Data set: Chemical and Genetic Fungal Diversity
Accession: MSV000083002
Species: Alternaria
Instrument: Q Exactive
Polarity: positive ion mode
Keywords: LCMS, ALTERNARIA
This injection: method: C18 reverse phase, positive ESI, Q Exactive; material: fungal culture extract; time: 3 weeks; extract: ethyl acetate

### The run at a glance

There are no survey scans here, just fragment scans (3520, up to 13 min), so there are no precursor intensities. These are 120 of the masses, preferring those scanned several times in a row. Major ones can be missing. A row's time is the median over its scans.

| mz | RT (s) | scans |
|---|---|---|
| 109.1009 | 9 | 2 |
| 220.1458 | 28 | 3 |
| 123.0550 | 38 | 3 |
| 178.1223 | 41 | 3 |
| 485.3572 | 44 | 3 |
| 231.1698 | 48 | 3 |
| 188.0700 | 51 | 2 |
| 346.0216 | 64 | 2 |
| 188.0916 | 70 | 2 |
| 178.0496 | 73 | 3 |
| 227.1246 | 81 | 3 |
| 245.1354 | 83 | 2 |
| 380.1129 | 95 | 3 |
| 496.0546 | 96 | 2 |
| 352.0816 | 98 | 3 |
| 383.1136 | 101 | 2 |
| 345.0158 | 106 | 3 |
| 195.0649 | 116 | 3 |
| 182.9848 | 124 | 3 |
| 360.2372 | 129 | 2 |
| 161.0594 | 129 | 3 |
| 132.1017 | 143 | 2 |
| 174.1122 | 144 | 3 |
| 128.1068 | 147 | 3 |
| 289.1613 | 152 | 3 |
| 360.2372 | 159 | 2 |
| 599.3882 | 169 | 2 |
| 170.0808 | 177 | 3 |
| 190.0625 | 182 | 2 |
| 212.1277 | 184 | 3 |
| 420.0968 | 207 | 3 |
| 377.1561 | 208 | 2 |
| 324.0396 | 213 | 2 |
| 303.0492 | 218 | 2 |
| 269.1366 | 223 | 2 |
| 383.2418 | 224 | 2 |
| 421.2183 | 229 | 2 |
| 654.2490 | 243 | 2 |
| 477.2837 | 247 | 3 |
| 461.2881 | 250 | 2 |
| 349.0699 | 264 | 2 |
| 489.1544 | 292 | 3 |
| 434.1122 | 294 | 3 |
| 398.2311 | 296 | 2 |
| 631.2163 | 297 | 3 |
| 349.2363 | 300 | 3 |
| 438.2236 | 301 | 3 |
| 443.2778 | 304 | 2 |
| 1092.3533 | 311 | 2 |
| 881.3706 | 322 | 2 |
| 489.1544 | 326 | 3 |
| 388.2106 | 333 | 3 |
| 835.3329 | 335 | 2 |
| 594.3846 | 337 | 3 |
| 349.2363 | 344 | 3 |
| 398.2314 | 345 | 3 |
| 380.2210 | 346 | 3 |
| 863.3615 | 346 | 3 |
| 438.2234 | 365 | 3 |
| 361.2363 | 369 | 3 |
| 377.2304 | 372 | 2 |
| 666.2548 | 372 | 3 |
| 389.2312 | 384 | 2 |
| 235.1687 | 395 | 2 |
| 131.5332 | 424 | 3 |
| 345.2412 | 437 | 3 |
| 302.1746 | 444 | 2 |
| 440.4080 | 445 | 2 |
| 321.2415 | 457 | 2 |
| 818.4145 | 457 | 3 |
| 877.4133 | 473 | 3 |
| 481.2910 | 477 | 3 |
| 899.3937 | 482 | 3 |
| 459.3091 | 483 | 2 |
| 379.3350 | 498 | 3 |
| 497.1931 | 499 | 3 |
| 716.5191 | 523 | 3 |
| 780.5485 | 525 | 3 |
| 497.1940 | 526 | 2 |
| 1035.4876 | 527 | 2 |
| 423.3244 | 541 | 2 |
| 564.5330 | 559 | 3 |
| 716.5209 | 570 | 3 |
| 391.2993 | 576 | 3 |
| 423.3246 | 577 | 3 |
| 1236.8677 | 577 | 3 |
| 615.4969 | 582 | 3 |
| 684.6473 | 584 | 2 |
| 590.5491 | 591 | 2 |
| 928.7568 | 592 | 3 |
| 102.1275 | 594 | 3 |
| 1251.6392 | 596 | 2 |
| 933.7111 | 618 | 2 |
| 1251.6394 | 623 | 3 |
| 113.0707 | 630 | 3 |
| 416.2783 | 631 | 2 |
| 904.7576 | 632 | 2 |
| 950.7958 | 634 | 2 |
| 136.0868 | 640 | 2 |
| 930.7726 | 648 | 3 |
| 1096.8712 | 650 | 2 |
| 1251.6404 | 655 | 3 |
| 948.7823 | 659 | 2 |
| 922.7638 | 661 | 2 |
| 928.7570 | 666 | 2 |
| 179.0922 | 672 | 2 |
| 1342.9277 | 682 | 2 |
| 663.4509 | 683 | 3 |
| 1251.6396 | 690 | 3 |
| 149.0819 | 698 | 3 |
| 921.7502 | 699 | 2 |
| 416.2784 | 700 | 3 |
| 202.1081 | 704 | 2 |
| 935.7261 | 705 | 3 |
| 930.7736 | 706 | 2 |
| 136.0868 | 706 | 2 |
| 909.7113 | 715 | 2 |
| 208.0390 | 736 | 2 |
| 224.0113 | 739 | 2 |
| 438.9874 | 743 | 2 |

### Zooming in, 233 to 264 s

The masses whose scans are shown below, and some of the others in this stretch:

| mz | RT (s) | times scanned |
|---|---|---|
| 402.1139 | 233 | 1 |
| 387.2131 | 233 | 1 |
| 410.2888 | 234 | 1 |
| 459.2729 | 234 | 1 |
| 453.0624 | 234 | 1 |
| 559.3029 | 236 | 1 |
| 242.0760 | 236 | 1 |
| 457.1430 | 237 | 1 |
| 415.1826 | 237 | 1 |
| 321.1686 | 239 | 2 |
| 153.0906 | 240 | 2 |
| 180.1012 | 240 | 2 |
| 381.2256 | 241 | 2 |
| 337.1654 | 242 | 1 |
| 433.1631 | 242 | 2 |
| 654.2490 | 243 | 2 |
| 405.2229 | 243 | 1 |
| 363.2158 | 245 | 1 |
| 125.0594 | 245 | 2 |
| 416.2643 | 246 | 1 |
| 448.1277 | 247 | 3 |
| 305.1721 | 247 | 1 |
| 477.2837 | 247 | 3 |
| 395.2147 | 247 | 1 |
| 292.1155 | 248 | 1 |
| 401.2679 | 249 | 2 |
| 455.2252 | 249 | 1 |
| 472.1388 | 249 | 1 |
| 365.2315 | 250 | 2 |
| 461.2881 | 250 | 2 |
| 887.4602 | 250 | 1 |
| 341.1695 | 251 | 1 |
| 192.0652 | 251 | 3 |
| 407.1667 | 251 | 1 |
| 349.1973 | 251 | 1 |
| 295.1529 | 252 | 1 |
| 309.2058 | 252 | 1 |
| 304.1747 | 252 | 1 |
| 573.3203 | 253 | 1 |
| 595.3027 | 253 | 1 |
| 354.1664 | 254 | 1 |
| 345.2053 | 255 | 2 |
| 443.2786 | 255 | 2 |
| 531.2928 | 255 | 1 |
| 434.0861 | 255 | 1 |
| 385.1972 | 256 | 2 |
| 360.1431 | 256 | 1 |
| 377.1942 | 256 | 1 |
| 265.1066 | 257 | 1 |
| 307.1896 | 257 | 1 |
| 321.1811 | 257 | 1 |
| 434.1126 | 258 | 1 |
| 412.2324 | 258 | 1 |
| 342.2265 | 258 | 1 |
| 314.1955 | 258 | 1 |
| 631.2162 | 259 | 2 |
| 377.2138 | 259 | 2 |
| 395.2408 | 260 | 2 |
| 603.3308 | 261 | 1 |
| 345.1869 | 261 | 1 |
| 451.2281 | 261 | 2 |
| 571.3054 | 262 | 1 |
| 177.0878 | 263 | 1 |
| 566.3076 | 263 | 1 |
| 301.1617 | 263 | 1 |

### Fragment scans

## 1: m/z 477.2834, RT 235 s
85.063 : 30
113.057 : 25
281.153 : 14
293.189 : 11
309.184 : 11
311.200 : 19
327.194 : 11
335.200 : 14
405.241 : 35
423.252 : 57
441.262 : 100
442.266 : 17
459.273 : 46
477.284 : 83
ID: The ion is C27H41O7+. Estimated probability 1.00.
Peak assignments: 477.284: C27H41O7+ (precursor) | 459.273: C27H39O6+ (H2O lost) | 441.262: C27H37O5+ (2 H2O lost) | 423.252: C27H35O4+ (3 H2O lost) | 405.241: C27H33O3+ | 327.194: C21H27O3+ | 311.200: C21H27O2+

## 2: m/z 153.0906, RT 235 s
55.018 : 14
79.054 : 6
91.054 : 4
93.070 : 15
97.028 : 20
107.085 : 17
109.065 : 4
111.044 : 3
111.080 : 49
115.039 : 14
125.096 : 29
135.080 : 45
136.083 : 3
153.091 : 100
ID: The ion is C9H13O2+. Estimated probability 1.00.
Peak assignments: 153.091: C9H13O2+ (precursor) | 135.080: C9H11O+ (H2O lost) | 125.096: C8H13O+ (CO lost) | 111.080: C7H11O+ (C2H2O lost) | 111.044: C6H7O2+ (C3H6 lost) | 109.065: C7H9O+ (C2H4O lost) | 107.085: C8H11+ (CH2O2 lost) | 97.028: C5H5O2+ (C4H8 lost) | 93.070: C7H9+ (C2H4O2 lost) | 91.054: C7H7+ (C2H6O2 lost) | 79.054: C6H7+ (C3H6O2 lost) | 55.018: C3H3O+ (C6H10O lost)

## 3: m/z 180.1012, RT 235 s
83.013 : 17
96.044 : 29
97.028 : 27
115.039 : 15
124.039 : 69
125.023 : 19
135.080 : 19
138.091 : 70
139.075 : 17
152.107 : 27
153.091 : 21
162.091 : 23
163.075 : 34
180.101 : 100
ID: Tentative composition C10H14NO2+. Estimated probability 0.87.
Peak assignments: 180.101: C10H14NO2+ (precursor) | 163.075: C10H11O2+ (NH3 lost) | 162.091: C10H12NO+ (H2O lost) | 153.091: C9H13O2+ (HCN lost) | 152.107: C9H14NO+ (CO lost) | 139.075: C8H11O2+ (C2H3N lost) | 138.091: C8H12NO+ (C2H2O lost) | 135.080: C9H11O+ (CH3NO lost) | 124.039: C6H6NO2+ (C4H8 lost) | 97.028: C5H5O2+ (C5H9N lost) | 96.044: C5H6NO+ (C5H8O lost) | 83.013: C4H3O2+ (C6H11N lost)

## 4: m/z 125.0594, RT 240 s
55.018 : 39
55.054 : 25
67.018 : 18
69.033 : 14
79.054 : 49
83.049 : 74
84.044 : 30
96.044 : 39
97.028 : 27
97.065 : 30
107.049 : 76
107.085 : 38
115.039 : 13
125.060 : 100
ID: The ion is C7H9O2+. Estimated probability 1.00.
Peak assignments: 125.060: C7H9O2+ (precursor) | 107.049: C7H7O+ (H2O lost) | 97.065: C6H9O+ (CO lost) | 97.028: C5H5O2+ (C2H4 lost) | 83.049: C5H7O+ (C2H2O lost) | 79.054: C6H7+ (CH2O2 lost) | 69.033: C4H5O+ (C3H4O lost) | 67.018: C4H3O+ (C3H6O lost) | 55.054: C4H7+ (C3H2O2 lost) | 55.018: C3H3O+ (C4H6O lost)

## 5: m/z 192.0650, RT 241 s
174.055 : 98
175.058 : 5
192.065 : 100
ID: The ion is C10H10NO3+. Estimated probability 1.00.
Peak assignments: 192.065: C10H10NO3+ (precursor) | 174.055: C10H8NO2+ (H2O lost)

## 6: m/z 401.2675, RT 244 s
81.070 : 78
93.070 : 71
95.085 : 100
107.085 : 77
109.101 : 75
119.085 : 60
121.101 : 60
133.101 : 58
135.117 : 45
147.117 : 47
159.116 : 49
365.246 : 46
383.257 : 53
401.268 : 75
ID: The ion is C25H37O4+. Estimated probability 1.00.
Peak assignments: 401.268: C25H37O4+ (precursor) | 383.257: C25H35O3+ (H2O lost) | 365.246: C25H33O2+ (2 H2O lost) | 159.116: C12H15+ | 147.117: C11H15+ | 135.117: C10H15+ | 133.101: C10H13+ | 121.101: C9H13+ | 119.085: C9H11+ | 109.101: C8H13+ | 107.085: C8H11+ | 95.085: C7H11+ | 93.070: C7H9+ | 81.070: C6H9+

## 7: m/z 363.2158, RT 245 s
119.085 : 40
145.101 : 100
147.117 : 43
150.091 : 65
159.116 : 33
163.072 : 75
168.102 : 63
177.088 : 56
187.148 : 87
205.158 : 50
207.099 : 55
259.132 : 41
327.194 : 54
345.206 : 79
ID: The ion is C21H31O5+. Estimated probability 1.00.
Peak assignments: 345.206: C21H29O4+ (H2O lost) | 327.194: C21H27O3+ (2 H2O lost) | 259.132: C16H19O3+ | 205.158: C14H21O+ | 187.148: C14H19+ | 159.116: C12H15+ | 147.117: C11H15+ | 145.101: C11H13+ | 119.085: C9H11+

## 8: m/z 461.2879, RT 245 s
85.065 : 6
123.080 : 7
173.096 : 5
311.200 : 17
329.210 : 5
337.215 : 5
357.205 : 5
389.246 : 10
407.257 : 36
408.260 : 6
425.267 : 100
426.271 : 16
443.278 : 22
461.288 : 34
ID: The ion is C27H41O6+. Estimated probability 0.98. Class: Steroids and steroid derivatives.
Peak assignments: 461.288: C27H41O6+ (precursor) | 443.278: C27H39O5+ (H2O lost) | 425.267: C27H37O4+ (2 H2O lost) | 407.257: C27H35O3+ (3 H2O lost) | 389.246: C27H33O2+ | 357.205: C22H29O4+ | 329.210: C21H29O3+ | 311.200: C21H27O2+ | 173.096: C12H13O+ | 123.080: C8H11O+ | 85.065: C5H9O+

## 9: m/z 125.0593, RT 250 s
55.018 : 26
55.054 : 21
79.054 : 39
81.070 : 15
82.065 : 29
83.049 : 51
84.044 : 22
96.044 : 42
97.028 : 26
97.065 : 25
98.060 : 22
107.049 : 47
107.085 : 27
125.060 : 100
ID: Precursor loses H2O to 107.049, C2H4 to 97.028, C2H2O to 83.049, CH2O2 to 79.054. Small ions: 107.049 C7H7O+, 97.065 C6H9O+, 97.028 C5H5O2+, 96.044 C5H6NO+, 84.044 C4H6NO+, 83.049 C5H7O+, 81.070 C6H9+, 79.054 C6H7+, 55.054 C4H7+, 55.018 C3H3O+. Possible markers: 84.044 (glutamate or glutamine fragment).

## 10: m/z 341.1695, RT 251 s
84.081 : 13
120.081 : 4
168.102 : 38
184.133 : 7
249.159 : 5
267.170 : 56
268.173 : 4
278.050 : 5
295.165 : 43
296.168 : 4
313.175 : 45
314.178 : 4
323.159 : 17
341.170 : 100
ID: The ion is C16H25N2O6+. Estimated probability 0.99.
Peak assignments: 341.170: C16H25N2O6+ (precursor) | 323.159: C16H23N2O5+ (H2O lost) | 313.175: C15H25N2O5+ (CO lost) | 295.165: C15H23N2O4+ (CH2O2 lost) | 267.170: C14H23N2O3+ (C2H2O3 lost) | 249.159: C14H21N2O2+ (C2H4O4 lost) | 184.133: C10H18NO2+ | 168.102: C9H14NO2+ | 120.081: C8H10N+ | 84.081: C5H10N+

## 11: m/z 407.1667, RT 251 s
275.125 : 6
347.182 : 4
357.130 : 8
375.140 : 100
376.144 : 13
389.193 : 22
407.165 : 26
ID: C19H28NaO8+; most likely C19H28O8 as [M+Na]+. No structure assigned. Estimated probability 0.97.
Peak assignments: 407.165: C19H28NaO8+ (precursor) | 375.140: C18H24NaO7+ (CH4O lost) | 275.125: C14H20NaO4+

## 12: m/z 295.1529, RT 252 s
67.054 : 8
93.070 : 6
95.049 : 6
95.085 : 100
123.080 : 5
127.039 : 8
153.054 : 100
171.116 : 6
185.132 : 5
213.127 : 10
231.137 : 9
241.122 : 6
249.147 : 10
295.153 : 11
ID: C16H23O5+; most likely C16H22O5 as [M+H]+. No structure assigned. Estimated probability 0.88.
Peak assignments: 295.153: C16H23O5+ (precursor) | 249.147: C15H21O3+ (CH2O2 lost) | 241.122: C16H17O2+ (3 H2O lost) | 231.137: C15H19O2+ (CH2O2 + H2O lost) | 213.127: C15H17O+ | 185.132: C14H17+ | 171.116: C13H15+ | 153.054: C8H9O3+ | 127.039: C6H7O3+ | 123.080: C8H11O+ | 95.085: C7H11+ | 95.049: C6H7O+ | 93.070: C7H9+ | 67.054: C5H7+

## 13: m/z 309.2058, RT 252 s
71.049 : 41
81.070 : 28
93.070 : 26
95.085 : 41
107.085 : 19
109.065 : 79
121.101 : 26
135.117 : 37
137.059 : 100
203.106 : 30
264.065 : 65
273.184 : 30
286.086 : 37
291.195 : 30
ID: The ion is C18H29O4+. Estimated probability 0.99.
Peak assignments: 291.195: C18H27O3+ (H2O lost) | 273.184: C18H25O2+ (2 H2O lost) | 137.059: C8H9O2+ | 135.117: C10H15+ | 121.101: C9H13+ | 109.065: C7H9O+ | 107.085: C8H11+ | 95.085: C7H11+ | 93.070: C7H9+ | 81.070: C6H9+ | 71.049: C4H7O+

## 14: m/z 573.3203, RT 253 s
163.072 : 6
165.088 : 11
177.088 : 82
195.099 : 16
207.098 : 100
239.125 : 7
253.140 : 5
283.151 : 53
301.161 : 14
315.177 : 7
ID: Tentative composition C36H45O6+. This ion alone may not settle the call. Some main peaks are unassigned, so the spectrum may be mixed.

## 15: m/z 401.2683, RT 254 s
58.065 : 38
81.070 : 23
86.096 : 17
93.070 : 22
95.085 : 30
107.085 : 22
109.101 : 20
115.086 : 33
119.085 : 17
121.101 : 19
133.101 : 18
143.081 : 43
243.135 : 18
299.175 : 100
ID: Small ions: 143.081 C6H11N2O2+, 133.101 C10H13+, 121.101 C9H13+, 119.085 C9H11+, 115.086 C5H11N2O+, 109.101 C8H13+, 107.085 C8H11+, 95.085 C7H11+, 93.070 C7H9+, 86.096 C5H12N+, 81.070 C6H9+, 58.065 C3H8N+. Possible markers: 86.096 (leucine or isoleucine immonium).

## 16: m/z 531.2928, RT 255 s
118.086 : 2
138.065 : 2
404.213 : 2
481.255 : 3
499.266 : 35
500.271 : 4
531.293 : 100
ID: C28H44NaO8+; most likely C28H44O8 as [M+Na]+. No structure assigned. Estimated probability 0.99. Class: Steroids and steroid derivatives.
Peak assignments: 531.293: C28H44NaO8+ (precursor) | 499.266: C27H40NaO7+ (CH4O lost)

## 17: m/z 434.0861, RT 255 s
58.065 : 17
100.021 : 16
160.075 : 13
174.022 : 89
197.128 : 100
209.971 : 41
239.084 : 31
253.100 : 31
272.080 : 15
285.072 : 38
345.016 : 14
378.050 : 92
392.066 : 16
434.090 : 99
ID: Small ions: 58.065 C3H8N+.

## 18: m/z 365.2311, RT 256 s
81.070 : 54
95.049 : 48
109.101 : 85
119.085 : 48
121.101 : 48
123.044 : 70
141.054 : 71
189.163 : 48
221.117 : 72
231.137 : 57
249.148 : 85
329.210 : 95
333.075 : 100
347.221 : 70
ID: C21H33O5+; most likely C21H32O5 as [M+H]+. No structure assigned. Estimated probability 0.85.
Peak assignments: 347.221: C21H31O4+ (H2O lost) | 329.210: C21H29O3+ (2 H2O lost) | 249.148: C15H21O3+ | 231.137: C15H19O2+ | 221.117: C13H17O3+ | 189.163: C14H21+ | 141.054: C7H9O3+ | 123.044: C7H7O2+ | 121.101: C9H13+ | 119.085: C9H11+ | 109.101: C8H13+ | 95.049: C6H7O+ | 81.070: C6H9+

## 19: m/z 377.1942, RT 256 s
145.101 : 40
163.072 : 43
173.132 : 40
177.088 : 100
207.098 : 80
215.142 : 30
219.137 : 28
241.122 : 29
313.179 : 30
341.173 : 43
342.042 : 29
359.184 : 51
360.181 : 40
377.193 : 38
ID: C21H29O6+; most likely C21H28O6 as [M+H]+. No structure assigned. A better scan would help confirm this. Estimated probability 0.83.
Structure candidates for C21H28O6 [M+H]+, most likely first: 13% CC1CC2=C(CC3C(C)(CCC4(O)C(C)(C)C5OC5C(=O)C34C)O2)C(=O)O1 | 3% CC(=CCCC(C)C1=CCC2(C)OC3=C(CC12)C(=O)C(O)CC3O)C(=O)O (in silico) | 84% not listed
Peak assignments: 377.193: C21H29O6+ (precursor) | 359.184: C21H27O5+ (H2O lost) | 341.173: C21H25O4+ (2 H2O lost) | 313.179: C20H25O3+ (CH2O2 + H2O lost) | 241.122: C16H17O2+ | 219.137: C14H19O2+ | 215.142: C15H19O+ | 173.132: C13H17+ | 145.101: C11H13+

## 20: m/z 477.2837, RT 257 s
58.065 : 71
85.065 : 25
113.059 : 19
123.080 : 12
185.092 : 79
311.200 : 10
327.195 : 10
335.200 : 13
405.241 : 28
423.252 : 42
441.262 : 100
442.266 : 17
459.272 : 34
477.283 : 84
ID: The ion is C27H41O7+. A better scan would help confirm this. Estimated probability 0.96.
Peak assignments: 477.283: C27H41O7+ (precursor) | 459.272: C27H39O6+ (H2O lost) | 441.262: C27H37O5+ (2 H2O lost) | 423.252: C27H35O4+ (3 H2O lost) | 405.241: C27H33O3+ | 327.195: C21H27O3+ | 311.200: C21H27O2+ | 123.080: C8H11O+ | 113.059: C6H9O2+ | 85.065: C5H9O+

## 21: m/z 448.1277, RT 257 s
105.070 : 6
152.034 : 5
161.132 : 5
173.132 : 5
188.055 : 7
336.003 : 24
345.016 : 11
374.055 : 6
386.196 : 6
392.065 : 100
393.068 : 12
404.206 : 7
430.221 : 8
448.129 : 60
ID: Precursor loses C4H8 to 392.065. Small ions: 173.132 C13H17+, 161.132 C12H17+, 105.070 C8H9+. Ranked ion formulas (unconfirmed): C18H28NO8P2+, score 0.27.

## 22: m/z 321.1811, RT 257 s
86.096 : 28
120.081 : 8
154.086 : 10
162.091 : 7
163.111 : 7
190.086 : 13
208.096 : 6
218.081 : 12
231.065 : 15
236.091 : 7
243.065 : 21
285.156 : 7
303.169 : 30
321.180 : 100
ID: Reads as metal adduct ion. Estimated probability 0.55.

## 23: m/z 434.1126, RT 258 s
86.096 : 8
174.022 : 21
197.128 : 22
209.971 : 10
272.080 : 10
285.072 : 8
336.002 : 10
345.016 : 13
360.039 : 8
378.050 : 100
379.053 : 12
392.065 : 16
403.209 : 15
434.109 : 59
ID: Precursor loses C3H6 to 392.065, C4H8 to 378.050. Small ions: 86.096 C5H12N+.

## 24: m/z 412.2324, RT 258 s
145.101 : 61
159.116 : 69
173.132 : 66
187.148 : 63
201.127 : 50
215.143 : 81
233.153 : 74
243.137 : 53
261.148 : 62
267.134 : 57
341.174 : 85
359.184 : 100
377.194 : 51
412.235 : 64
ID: Precursor loses H2O + NH3 to 377.194. Ranked ion formulas (unconfirmed): C21H34NO7+, score 0.74. Assuming C21H34NO7+: peaks explained: 377.194 C21H29O6+, 359.184 C21H27O5+, 341.174 C21H25O4+, 261.148 C16H21O3+, 233.153 C15H21O2+, 215.143 C15H19O+, 201.127 C14H17O+, 187.148 C14H19+, 173.132 C13H17+, 159.116 C12H15+, 145.101 C11H13+.

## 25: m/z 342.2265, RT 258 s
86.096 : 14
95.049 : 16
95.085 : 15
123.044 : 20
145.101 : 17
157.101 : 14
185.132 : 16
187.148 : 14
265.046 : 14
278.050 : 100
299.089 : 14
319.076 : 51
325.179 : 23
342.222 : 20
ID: The ion is C18H32NO5+. A better scan would help confirm this.

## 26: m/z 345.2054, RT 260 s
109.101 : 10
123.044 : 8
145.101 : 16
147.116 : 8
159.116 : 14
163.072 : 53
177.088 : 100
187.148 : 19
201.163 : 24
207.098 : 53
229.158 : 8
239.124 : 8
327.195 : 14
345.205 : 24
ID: The ion is C21H29O4+. Some main peaks are unassigned, so the spectrum may be mixed.

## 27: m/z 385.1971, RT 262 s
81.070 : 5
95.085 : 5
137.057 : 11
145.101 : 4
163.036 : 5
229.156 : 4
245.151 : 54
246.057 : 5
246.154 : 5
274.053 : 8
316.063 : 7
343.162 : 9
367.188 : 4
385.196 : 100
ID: C21H30NaO5+; most likely C21H30O5 as [M+Na]+. No structure assigned. Estimated probability 0.76.
Peak assignments: 385.196: C21H30NaO5+ (precursor) | 367.188: C21H28NaO4+ (H2O lost) | 245.151: C14H22NaO2+ | 229.156: C14H22NaO+ | 163.036: C7H8NaO3+ | 145.101: C11H13+ | 137.057: C6H10NaO2+ | 95.085: C7H11+ | 81.070: C6H9+

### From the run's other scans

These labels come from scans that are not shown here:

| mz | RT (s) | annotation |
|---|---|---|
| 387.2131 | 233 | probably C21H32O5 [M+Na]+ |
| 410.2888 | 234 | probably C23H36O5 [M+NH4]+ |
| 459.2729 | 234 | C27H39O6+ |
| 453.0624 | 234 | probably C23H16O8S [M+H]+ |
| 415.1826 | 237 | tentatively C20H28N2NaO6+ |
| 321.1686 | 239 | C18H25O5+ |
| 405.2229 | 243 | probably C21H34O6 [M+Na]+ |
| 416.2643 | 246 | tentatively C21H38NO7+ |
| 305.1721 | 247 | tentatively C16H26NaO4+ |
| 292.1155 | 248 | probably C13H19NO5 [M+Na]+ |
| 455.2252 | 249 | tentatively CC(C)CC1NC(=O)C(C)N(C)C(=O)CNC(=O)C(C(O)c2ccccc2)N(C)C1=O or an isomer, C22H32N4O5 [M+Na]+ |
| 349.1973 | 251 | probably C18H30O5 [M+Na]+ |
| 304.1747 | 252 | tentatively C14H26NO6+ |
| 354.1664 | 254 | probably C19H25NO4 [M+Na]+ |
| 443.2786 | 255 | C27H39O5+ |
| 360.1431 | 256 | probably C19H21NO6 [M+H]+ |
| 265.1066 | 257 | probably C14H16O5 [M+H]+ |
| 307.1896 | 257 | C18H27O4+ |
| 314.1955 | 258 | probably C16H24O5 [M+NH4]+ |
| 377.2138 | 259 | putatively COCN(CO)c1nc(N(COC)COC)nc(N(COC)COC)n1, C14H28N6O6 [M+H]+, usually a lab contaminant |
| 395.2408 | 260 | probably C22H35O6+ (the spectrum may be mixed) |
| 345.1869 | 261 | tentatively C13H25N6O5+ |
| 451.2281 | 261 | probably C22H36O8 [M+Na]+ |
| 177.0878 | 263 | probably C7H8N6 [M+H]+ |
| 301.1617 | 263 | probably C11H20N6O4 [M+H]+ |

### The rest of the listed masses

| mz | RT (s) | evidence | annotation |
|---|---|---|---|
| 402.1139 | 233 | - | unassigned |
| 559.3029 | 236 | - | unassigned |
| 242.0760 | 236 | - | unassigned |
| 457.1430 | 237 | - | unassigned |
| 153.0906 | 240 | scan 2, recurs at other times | C9H13O2+ (perhaps background, or a peak's tail) |
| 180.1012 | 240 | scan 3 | tentatively C10H14NO2+ |
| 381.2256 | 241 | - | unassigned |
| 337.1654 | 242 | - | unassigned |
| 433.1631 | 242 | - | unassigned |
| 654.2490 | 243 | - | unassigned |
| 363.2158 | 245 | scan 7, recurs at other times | C21H31O5+ (perhaps background, or a peak's tail) |
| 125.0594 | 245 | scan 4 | C7H9O2+ |
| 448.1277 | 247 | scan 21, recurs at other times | unassigned (perhaps background, or a peak's tail) |
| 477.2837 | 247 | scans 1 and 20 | C27H41O7+ |
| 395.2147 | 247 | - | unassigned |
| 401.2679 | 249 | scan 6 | C25H37O4+ |
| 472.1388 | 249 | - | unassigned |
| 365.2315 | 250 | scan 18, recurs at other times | probably C21H32O5 [M+H]+ (perhaps background, or a peak's tail) |
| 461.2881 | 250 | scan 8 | C27H41O6+ |
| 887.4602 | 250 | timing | probably [2M+Na]+ of the molecule that gives 455.2252 (C22H32N4O5) |
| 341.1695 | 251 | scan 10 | C16H25N2O6+ |
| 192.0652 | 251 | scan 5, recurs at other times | C10H10NO3+ (perhaps background, or a peak's tail) |
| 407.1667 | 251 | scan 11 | probably C19H28O8 [M+Na]+ |
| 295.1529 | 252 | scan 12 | probably C16H22O5 [M+H]+ |
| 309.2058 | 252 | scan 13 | C18H29O4+ |
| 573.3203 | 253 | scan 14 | tentatively C36H45O6+ (the spectrum may be mixed) |
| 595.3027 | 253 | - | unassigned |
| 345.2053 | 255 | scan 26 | probably C21H29O4+ (the spectrum may be mixed) |
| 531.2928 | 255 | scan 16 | probably C28H44O8 [M+Na]+ |
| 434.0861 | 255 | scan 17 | unassigned |
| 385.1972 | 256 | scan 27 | probably C21H30O5 [M+Na]+ |
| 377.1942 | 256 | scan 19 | probably C21H28O6 [M+H]+ |
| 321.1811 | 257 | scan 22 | probably a metal adduct ion |
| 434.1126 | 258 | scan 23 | unassigned |
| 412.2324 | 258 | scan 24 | unassigned |
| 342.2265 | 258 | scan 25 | probably C18H32NO5+ |
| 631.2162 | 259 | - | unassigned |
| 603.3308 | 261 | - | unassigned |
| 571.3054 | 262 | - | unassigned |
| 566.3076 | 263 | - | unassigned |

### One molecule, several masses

- At 249 s, 2 masses probably come from one molecule, tentatively CC(C)CC1NC(=O)C(C)N(C)C(=O)CNC(=O)C(C(O)c2ccccc2)N(C)C1=O or an isomer (C22H32N4O5): 455.2252 [M+Na]+ and 887.4602 [2M+Na]+.